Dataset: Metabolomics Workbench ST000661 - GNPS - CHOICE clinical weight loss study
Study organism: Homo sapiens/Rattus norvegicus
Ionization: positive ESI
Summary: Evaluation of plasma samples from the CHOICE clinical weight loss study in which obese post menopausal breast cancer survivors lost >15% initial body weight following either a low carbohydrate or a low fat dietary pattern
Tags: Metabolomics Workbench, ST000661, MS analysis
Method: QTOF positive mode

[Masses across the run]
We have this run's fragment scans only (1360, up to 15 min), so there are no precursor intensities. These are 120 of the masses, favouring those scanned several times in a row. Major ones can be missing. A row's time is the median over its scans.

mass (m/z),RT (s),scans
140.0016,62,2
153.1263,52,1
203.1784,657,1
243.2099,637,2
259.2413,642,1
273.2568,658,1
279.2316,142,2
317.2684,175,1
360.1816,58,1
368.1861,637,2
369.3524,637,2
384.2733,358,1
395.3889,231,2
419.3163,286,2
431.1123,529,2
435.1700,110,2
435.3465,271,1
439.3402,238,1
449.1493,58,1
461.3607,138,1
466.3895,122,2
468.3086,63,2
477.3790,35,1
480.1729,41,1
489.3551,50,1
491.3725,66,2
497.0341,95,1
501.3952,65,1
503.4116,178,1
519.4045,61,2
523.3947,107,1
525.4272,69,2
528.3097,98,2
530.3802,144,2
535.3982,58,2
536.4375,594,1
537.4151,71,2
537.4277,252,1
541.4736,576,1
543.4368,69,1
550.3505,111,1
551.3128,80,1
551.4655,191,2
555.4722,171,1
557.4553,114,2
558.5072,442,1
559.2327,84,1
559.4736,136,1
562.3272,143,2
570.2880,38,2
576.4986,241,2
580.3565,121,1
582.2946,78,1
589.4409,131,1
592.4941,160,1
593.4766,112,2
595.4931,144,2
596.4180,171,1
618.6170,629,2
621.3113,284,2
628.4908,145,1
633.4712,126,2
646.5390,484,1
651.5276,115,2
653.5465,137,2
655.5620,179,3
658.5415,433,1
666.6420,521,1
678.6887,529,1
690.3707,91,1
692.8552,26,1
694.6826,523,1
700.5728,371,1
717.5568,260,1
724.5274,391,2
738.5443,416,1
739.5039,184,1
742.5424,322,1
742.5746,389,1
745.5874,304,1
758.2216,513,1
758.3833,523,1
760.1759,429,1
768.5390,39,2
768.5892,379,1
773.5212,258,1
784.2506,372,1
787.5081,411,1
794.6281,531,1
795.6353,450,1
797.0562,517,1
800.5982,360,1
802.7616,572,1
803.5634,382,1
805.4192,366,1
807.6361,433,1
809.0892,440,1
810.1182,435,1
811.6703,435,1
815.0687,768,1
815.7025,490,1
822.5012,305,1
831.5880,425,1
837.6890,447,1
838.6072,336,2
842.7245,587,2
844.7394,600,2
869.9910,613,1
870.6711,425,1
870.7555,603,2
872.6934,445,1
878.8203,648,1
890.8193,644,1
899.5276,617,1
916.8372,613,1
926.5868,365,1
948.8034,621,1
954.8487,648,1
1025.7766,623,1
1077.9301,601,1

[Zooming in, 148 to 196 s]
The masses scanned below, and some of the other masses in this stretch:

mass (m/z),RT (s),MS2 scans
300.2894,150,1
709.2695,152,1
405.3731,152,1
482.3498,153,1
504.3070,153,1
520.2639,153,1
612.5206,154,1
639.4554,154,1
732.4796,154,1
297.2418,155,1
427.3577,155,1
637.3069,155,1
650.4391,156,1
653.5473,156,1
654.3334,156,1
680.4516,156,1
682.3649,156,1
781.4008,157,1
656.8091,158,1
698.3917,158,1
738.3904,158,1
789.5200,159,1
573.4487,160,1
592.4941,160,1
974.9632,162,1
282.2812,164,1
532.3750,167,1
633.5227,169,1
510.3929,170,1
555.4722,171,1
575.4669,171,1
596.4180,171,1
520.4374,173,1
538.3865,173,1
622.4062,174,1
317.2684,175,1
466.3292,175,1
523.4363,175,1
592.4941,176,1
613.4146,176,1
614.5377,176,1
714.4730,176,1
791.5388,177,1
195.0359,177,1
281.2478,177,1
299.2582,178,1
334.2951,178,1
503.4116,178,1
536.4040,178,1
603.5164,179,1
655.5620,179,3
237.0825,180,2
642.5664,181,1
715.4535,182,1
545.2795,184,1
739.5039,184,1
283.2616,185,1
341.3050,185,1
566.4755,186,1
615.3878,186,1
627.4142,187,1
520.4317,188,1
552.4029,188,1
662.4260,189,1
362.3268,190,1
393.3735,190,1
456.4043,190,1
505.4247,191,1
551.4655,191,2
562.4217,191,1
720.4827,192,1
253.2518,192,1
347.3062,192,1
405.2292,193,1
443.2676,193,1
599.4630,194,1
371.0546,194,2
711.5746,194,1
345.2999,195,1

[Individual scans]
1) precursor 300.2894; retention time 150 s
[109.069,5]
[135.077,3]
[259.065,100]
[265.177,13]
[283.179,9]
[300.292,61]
Ion formula C18H38NO2+; adduct and structure open. Much of the strong signal is not assigned to this ion.

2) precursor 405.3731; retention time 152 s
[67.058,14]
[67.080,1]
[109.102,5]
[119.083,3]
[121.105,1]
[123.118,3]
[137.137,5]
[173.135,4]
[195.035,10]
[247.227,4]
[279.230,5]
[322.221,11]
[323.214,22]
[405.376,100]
By mass alone: 123.118 C9H15+, 109.102 C8H13+. No formula scored well. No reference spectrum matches.

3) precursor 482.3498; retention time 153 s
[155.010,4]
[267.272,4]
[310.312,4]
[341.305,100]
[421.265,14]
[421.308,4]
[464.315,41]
Tentative formulas, best first: C27H48NO6+ 0.14. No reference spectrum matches.

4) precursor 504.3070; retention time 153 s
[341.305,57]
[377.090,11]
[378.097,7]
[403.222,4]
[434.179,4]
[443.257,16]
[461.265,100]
Tentative formulas, best first: C27H42N3O6+ 0.16. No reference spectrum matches.

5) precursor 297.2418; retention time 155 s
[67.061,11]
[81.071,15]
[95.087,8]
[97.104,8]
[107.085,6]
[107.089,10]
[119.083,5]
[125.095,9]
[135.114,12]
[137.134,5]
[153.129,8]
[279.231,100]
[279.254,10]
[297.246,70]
Mass differences fit H2O to 279.231. By mass alone: 107.085 C8H11+. No formula scored well. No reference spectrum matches.

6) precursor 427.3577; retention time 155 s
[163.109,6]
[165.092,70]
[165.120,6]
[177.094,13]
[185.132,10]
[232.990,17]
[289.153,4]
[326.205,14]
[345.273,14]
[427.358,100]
Ion formula probably C29H47O2+. Estimated probability 0.82.
Assigned peaks:
- 165.092: C10H13O2+
- 185.132: C14H17+
- 427.358: precursor
Structure candidates for C29H46O2 [M+H]+, most likely first:
- CC(C)=CCCC(C)=CCCC(C)CCCC1(C)CCc2c(C)c(O)c(C)c(C)c2O1 (0.16)
- Cc1c(C)c2c(c(C)c1O)CCC(C)(CCCC(C)CC=CC(C)C=CCC(C)C)O2 (0.09)
- not listed (0.75)

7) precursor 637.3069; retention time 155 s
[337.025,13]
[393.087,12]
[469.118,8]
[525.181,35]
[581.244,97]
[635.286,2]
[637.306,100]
Ion formula probably C33H51O8P2+. This ion alone may not settle the call. Estimated probability 0.76.
Assigned peaks:
- 337.025: C11H15O8P2+
- 393.087: C15H23O8P2+
- 469.118: C21H27O8P2+
- 525.181: C25H35O8P2+
- 581.244: C29H43O8P2+ loss of C4H8
- 637.306: precursor

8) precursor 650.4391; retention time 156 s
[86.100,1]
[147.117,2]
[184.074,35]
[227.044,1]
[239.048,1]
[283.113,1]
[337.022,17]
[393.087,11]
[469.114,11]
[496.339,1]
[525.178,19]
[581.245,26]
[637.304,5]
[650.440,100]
Ion formula probably C33H65NO9P+.

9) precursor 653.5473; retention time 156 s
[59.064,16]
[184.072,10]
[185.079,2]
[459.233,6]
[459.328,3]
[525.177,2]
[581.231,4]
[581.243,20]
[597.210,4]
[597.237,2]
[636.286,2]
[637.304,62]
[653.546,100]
Ion formula C38H73N2O6+; adduct and structure open. This ion alone may not settle the call.

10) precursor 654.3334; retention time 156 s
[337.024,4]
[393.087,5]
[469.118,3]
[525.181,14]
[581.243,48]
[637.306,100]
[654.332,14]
Tentatively CC(C)(C)c1ccc(OP2(=O)OCC3(CO2)COP(=O)(Oc2ccc(C(C)(C)C)cc2C(C)(C)C)OC3)c(C(C)(C)C)c1 (C33H50O8P2, [M+NH4]+). Estimated probability 0.63.
Assigned peaks:
- 337.024: C11H15O8P2+
- 393.087: C15H23O8P2+
- 525.181: C25H35O8P2+
- 581.243: C29H43O8P2+ loss of C4H11N
- 637.306: C33H51O8P2+ loss of NH3
- 654.332: precursor
Structure candidates for C33H50O8P2 [M+NH4]+, most likely first:
- CC(C)(C)c1ccc(OP2(=O)OCC3(CO2)COP(=O)(Oc2ccc(C(C)(C)C)cc2C(C)(C)C)OC3)c(C(C)(C)C)c1 (0.63)
- not listed (0.37)

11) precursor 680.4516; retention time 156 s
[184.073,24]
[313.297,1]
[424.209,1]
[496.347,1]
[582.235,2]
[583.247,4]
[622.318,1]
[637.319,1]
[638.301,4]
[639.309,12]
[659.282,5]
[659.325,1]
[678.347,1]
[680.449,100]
Ion formula probably C34H67NO10P+.

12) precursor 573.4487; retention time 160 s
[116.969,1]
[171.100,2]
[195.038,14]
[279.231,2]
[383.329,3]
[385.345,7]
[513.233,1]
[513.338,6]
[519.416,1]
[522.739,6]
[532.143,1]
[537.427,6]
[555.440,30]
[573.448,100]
Mass differences fit H2O to 555.440, 2 H2O to 537.427. No formula scored well. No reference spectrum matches.

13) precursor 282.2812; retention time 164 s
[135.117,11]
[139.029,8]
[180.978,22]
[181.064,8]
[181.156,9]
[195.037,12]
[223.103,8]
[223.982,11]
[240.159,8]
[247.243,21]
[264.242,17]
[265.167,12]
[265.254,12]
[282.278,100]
Ion formula C18H36NO+; adduct and structure open. This scan alone may not settle the call.

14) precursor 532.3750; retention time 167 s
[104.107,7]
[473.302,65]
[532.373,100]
Likely the lipid PC O-18:0 (C26H56NO6P, [M+Na]+). Estimated probability 0.74.
Assigned peaks:
- 104.107: C5H14NO+
- 473.302: C23H47NaO6P+ loss of C3H9N
- 532.373: precursor

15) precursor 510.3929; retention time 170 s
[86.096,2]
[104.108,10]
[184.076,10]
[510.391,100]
Appears at about the same time as scan 14, and the two masses fit one molecule, C26H56NO6P, as [M+Na]+ there and [M+H]+ here. So this ion is probably C26H57NO6P+.
Assigned peaks:
- 86.096: C5H12N+
- 104.108: C5H14NO+
- 510.391: precursor

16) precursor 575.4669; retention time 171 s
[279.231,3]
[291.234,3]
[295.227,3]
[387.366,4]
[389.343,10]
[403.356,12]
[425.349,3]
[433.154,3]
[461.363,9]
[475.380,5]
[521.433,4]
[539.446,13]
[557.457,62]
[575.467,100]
Ion formula probably C36H63O5+. This scan alone may not settle the call. Estimated probability 0.78.
Assigned peaks:
- 291.234: C19H31O2+
- 295.227: C18H31O3+
- 389.343: C26H45O2+
- 403.356: C27H47O2+
- 461.363: C29H49O4+
- 475.380: C30H51O4+
- 539.446: C36H59O3+ loss of 2 H2O
- 557.457: C36H61O4+ loss of H2O
- 575.467: precursor

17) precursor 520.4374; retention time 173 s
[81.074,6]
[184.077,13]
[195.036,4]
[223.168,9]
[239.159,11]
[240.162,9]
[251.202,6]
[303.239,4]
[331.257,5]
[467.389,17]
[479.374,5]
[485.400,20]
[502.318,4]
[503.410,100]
Mass differences fit NH3 to 503.410, H2O + NH3 to 485.400. Tentative formulas, best first: C32H58NO4+ 0.90. The first would be C32H54O4 as [M+NH4]+. Under C32H58NO4+: peaks explained: 503.410 C32H55O4+, 485.400 C32H53O3+, 467.389 C32H51O2+, 251.202 C16H27O2+, 184.077 C12H10NO+. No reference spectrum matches.

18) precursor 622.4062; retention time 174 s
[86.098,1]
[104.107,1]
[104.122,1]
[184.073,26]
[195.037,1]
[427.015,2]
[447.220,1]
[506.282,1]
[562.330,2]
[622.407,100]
Ion formula probably C31H61NO9P+. This scan alone may not settle the call. Estimated probability 0.82.
Assigned peaks:
- 86.098: C5H12N+
- 104.107: C5H14NO+
- 622.407: precursor

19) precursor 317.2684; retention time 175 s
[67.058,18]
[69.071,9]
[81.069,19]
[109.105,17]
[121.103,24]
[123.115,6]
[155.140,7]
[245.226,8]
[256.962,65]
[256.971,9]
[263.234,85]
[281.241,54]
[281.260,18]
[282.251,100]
Ion formula probably C18H37O4+. This ion alone may not settle the call. Much of the strong signal is not assigned to this ion.

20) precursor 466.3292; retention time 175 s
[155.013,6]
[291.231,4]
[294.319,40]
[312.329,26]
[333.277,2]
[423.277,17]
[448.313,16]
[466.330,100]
Ion formula C23H49NO6P+; adduct and structure open. This scan alone may not settle the call.

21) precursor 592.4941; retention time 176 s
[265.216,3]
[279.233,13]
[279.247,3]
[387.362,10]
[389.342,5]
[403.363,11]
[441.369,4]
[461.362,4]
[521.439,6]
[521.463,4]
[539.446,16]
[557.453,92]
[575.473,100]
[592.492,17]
Ion formula probably C36H66NO5+. This ion alone may not settle the call.

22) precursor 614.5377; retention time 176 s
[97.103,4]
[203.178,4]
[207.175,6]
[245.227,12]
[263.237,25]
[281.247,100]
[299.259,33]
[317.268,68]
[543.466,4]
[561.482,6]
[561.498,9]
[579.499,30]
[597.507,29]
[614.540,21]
Likely formula C36H68O6 ([M+NH4]+, ion C36H72NO6+). Estimated probability 0.89.
Assigned peaks:
- 207.175: C14H23O+
- 245.227: C18H29+
- 263.237: C18H31O+
- 281.247: C18H33O2+
- 299.259: C18H35O3+
- 317.268: C18H37O4+
- 579.499: C36H67O5+ loss of H2O + NH3
- 614.540: precursor

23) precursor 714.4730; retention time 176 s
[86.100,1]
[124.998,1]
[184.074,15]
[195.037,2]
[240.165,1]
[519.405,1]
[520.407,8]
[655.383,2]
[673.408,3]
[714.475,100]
Likely the lipid PS O-32:4 (C38H68NO9P, [M+H]+). Estimated probability 0.72.
Assigned peaks:
- 184.074: C5H15NO4P+
- 519.405: C32H55O5+
- 714.475: precursor

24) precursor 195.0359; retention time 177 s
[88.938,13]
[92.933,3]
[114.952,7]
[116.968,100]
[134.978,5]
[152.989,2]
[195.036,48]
Reads as inorganic or metal-containing ion. Estimated probability 0.80.

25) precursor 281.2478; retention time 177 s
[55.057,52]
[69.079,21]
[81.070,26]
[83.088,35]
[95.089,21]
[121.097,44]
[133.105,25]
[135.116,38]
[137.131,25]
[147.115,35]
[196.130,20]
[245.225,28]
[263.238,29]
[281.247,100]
Mass differences fit H2O to 263.238. By mass alone: 135.116 C10H15+, 81.070 C6H9+. No formula scored well. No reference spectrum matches.

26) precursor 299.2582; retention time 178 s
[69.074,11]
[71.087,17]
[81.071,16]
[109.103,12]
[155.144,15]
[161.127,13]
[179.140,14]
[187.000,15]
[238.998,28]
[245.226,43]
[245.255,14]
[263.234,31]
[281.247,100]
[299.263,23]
Ion formula C18H35O3+; adduct and structure open.

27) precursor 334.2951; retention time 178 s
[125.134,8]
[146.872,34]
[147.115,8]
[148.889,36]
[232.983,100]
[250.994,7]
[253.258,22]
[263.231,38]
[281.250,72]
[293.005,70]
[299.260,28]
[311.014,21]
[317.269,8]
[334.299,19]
Ion formula probably C18H40NO4+. Much of the strong signal is not assigned to this ion.

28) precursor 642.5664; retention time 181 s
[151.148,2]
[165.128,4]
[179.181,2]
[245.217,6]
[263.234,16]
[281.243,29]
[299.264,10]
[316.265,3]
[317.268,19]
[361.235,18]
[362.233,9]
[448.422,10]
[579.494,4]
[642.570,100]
By mass alone: 165.128 C11H17O+, 151.148 C11H19+. No formula scored well. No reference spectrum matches.

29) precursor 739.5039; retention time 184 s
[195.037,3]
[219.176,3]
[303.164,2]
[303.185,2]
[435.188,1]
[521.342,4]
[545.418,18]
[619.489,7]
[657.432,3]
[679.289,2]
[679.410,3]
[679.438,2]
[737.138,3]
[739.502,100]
Tentative formulas, best first: C40H72N2O8P+ 0.22. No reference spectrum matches.

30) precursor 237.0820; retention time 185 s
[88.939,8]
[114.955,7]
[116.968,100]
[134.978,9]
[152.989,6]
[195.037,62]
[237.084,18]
Reads as inorganic or metal-containing ion. Estimated probability 0.93.

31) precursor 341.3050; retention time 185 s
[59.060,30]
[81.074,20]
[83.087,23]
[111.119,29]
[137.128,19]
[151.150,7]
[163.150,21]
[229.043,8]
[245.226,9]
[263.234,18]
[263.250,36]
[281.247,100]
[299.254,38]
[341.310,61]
Ion formula probably C21H41O3+.

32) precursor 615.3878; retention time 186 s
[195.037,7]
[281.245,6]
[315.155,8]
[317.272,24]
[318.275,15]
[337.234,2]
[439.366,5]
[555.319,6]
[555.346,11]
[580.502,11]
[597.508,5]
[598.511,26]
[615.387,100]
Ion formula probably C34H56NaO8+. This ion alone may not settle the call.

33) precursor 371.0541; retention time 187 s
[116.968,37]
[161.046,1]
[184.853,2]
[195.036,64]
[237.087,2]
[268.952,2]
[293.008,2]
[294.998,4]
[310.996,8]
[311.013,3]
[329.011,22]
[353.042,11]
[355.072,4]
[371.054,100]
Reads as metal adduct ion. Estimated probability 0.78.

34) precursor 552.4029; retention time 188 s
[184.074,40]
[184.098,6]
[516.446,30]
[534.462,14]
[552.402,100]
Likely formula C28H58NO7P ([M+H]+, ion C28H59NO7P+). Estimated probability 0.83.
Assigned peaks:
- 184.074: C5H15NO4P+
- 184.098: C9H14NO3+
- 552.402: precursor

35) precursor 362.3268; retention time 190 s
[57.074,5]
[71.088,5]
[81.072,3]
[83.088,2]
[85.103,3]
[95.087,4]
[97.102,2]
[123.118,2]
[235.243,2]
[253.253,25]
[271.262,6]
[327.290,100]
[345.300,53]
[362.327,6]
Likely the lipid MG 17:0 (C20H40O4, [M+NH4]+). Estimated probability 0.83.
Assigned peaks:
- 253.253: C17H33O+
- 327.290: C20H39O3+ loss of H2O + NH3
- 345.300: C20H41O4+ loss of NH3
- 362.327: precursor

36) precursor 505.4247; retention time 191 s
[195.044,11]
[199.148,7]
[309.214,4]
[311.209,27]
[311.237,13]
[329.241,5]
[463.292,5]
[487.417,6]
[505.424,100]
Ion formula probably C32H57O4+. This ion alone may not settle the call.

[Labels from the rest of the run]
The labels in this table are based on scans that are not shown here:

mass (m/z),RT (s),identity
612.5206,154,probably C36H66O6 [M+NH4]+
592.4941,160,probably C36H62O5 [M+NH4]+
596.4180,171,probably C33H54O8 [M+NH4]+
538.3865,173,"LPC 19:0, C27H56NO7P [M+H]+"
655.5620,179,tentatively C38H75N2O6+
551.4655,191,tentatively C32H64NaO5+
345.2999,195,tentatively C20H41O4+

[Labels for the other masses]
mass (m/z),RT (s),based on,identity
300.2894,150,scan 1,probably C18H38NO2+ (the spectrum may be mixed)
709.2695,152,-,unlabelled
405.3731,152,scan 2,unlabelled
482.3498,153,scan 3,unlabelled
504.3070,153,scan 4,unlabelled
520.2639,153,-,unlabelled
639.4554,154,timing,probably [M+2Na-H]+ of the molecule that gives 612.5206 (C36H66O6)
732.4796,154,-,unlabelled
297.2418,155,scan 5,unlabelled
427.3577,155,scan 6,tentatively C29H47O2+
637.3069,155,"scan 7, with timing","probably [M+H]+ of the molecule that gives 654.3334 (C33H50O8P2), usually a lab contaminant"
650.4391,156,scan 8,tentatively C33H65NO9P+
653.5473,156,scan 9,probably C38H73N2O6+
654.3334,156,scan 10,"tentatively CC(C)(C)c1ccc(OP2(=O)OCC3(CO2)COP(=O)(Oc2ccc(C(C)(C)C)cc2C(C)(C)C)OC3)c(C(C)(C)C)c1, C33H50O8P2 [M+NH4]+, usually a lab contaminant"
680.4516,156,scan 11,tentatively C34H67NO10P+
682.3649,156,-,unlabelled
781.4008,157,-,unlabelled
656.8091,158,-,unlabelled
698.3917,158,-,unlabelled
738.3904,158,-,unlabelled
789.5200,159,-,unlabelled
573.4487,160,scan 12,unlabelled
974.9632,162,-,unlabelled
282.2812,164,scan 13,probably C18H36NO+
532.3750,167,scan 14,"likely PC O-18:0, C26H56NO6P [M+Na]+"
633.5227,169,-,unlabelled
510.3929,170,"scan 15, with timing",probably [M+H]+ of the molecule that gives 532.3750 (likely PC O-18:0)
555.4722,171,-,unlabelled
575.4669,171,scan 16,tentatively C36H63O5+
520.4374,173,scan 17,unlabelled
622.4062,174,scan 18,tentatively C31H61NO9P+
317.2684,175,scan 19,tentatively C18H37O4+ (the spectrum may be mixed)
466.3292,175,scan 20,probably C23H49NO6P+
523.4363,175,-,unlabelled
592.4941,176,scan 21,tentatively C36H66NO5+
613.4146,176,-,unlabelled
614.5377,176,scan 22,probably C36H68O6 [M+NH4]+
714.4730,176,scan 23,"likely PS O-32:4, C38H68NO9P [M+H]+"
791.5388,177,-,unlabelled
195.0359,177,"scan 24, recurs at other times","probably an inorganic or metal-containing ion (perhaps background, or a peak's tail)"
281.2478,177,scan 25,unlabelled
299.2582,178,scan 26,probably C18H35O3+
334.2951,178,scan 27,tentatively C18H40NO4+ (the spectrum may be mixed)
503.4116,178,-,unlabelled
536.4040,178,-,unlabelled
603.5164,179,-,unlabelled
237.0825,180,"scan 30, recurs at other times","probably an inorganic or metal-containing ion (perhaps background, or a peak's tail)"
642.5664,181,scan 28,unlabelled
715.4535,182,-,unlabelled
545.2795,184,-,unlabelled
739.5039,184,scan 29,unlabelled
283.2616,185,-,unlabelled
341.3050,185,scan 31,tentatively C21H41O3+
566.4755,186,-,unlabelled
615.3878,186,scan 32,tentatively C34H56NaO8+
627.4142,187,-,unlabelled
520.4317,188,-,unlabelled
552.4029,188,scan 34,probably C28H58NO7P [M+H]+
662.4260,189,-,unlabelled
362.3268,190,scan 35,"likely MG 17:0, C20H40O4 [M+NH4]+"
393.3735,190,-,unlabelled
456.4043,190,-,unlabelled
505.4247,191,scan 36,tentatively C32H57O4+
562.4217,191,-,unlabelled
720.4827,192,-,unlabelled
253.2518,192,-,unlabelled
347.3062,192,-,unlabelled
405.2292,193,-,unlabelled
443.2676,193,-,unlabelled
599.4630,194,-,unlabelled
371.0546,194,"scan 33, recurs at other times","probably a metal adduct ion (perhaps background, or a peak's tail)"
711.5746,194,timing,probably [2M+Na]+ of the molecule that gives 362.3268 (likely MG 17:0)

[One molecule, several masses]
- At 154 s, 2 masses probably come from one molecule, C36H66O6: 612.5206 [M+NH4]+ and 639.4554 [M+2Na-H]+.
- At 156 s, 2 masses probably come from one molecule, tentatively CC(C)(C)c1ccc(OP2(=O)OCC3(CO2)COP(=O)(Oc2ccc(C(C)(C)C)cc2C(C)(C)C)OC3)c(C(C)(C)C)c1 (C33H50O8P2), usually a lab contaminant: 654.3334 [M+NH4]+ and 637.3069 [M+H]+.
- At 167 s, 2 masses probably come from one molecule, likely PC O-18:0 (C26H56NO6P): 532.3750 [M+Na]+ and 510.3929 [M+H]+.
- At 190 s, 2 masses probably come from one molecule, likely MG 17:0 (C20H40O4): 362.3268 [M+NH4]+ and 711.5746 [2M+Na]+.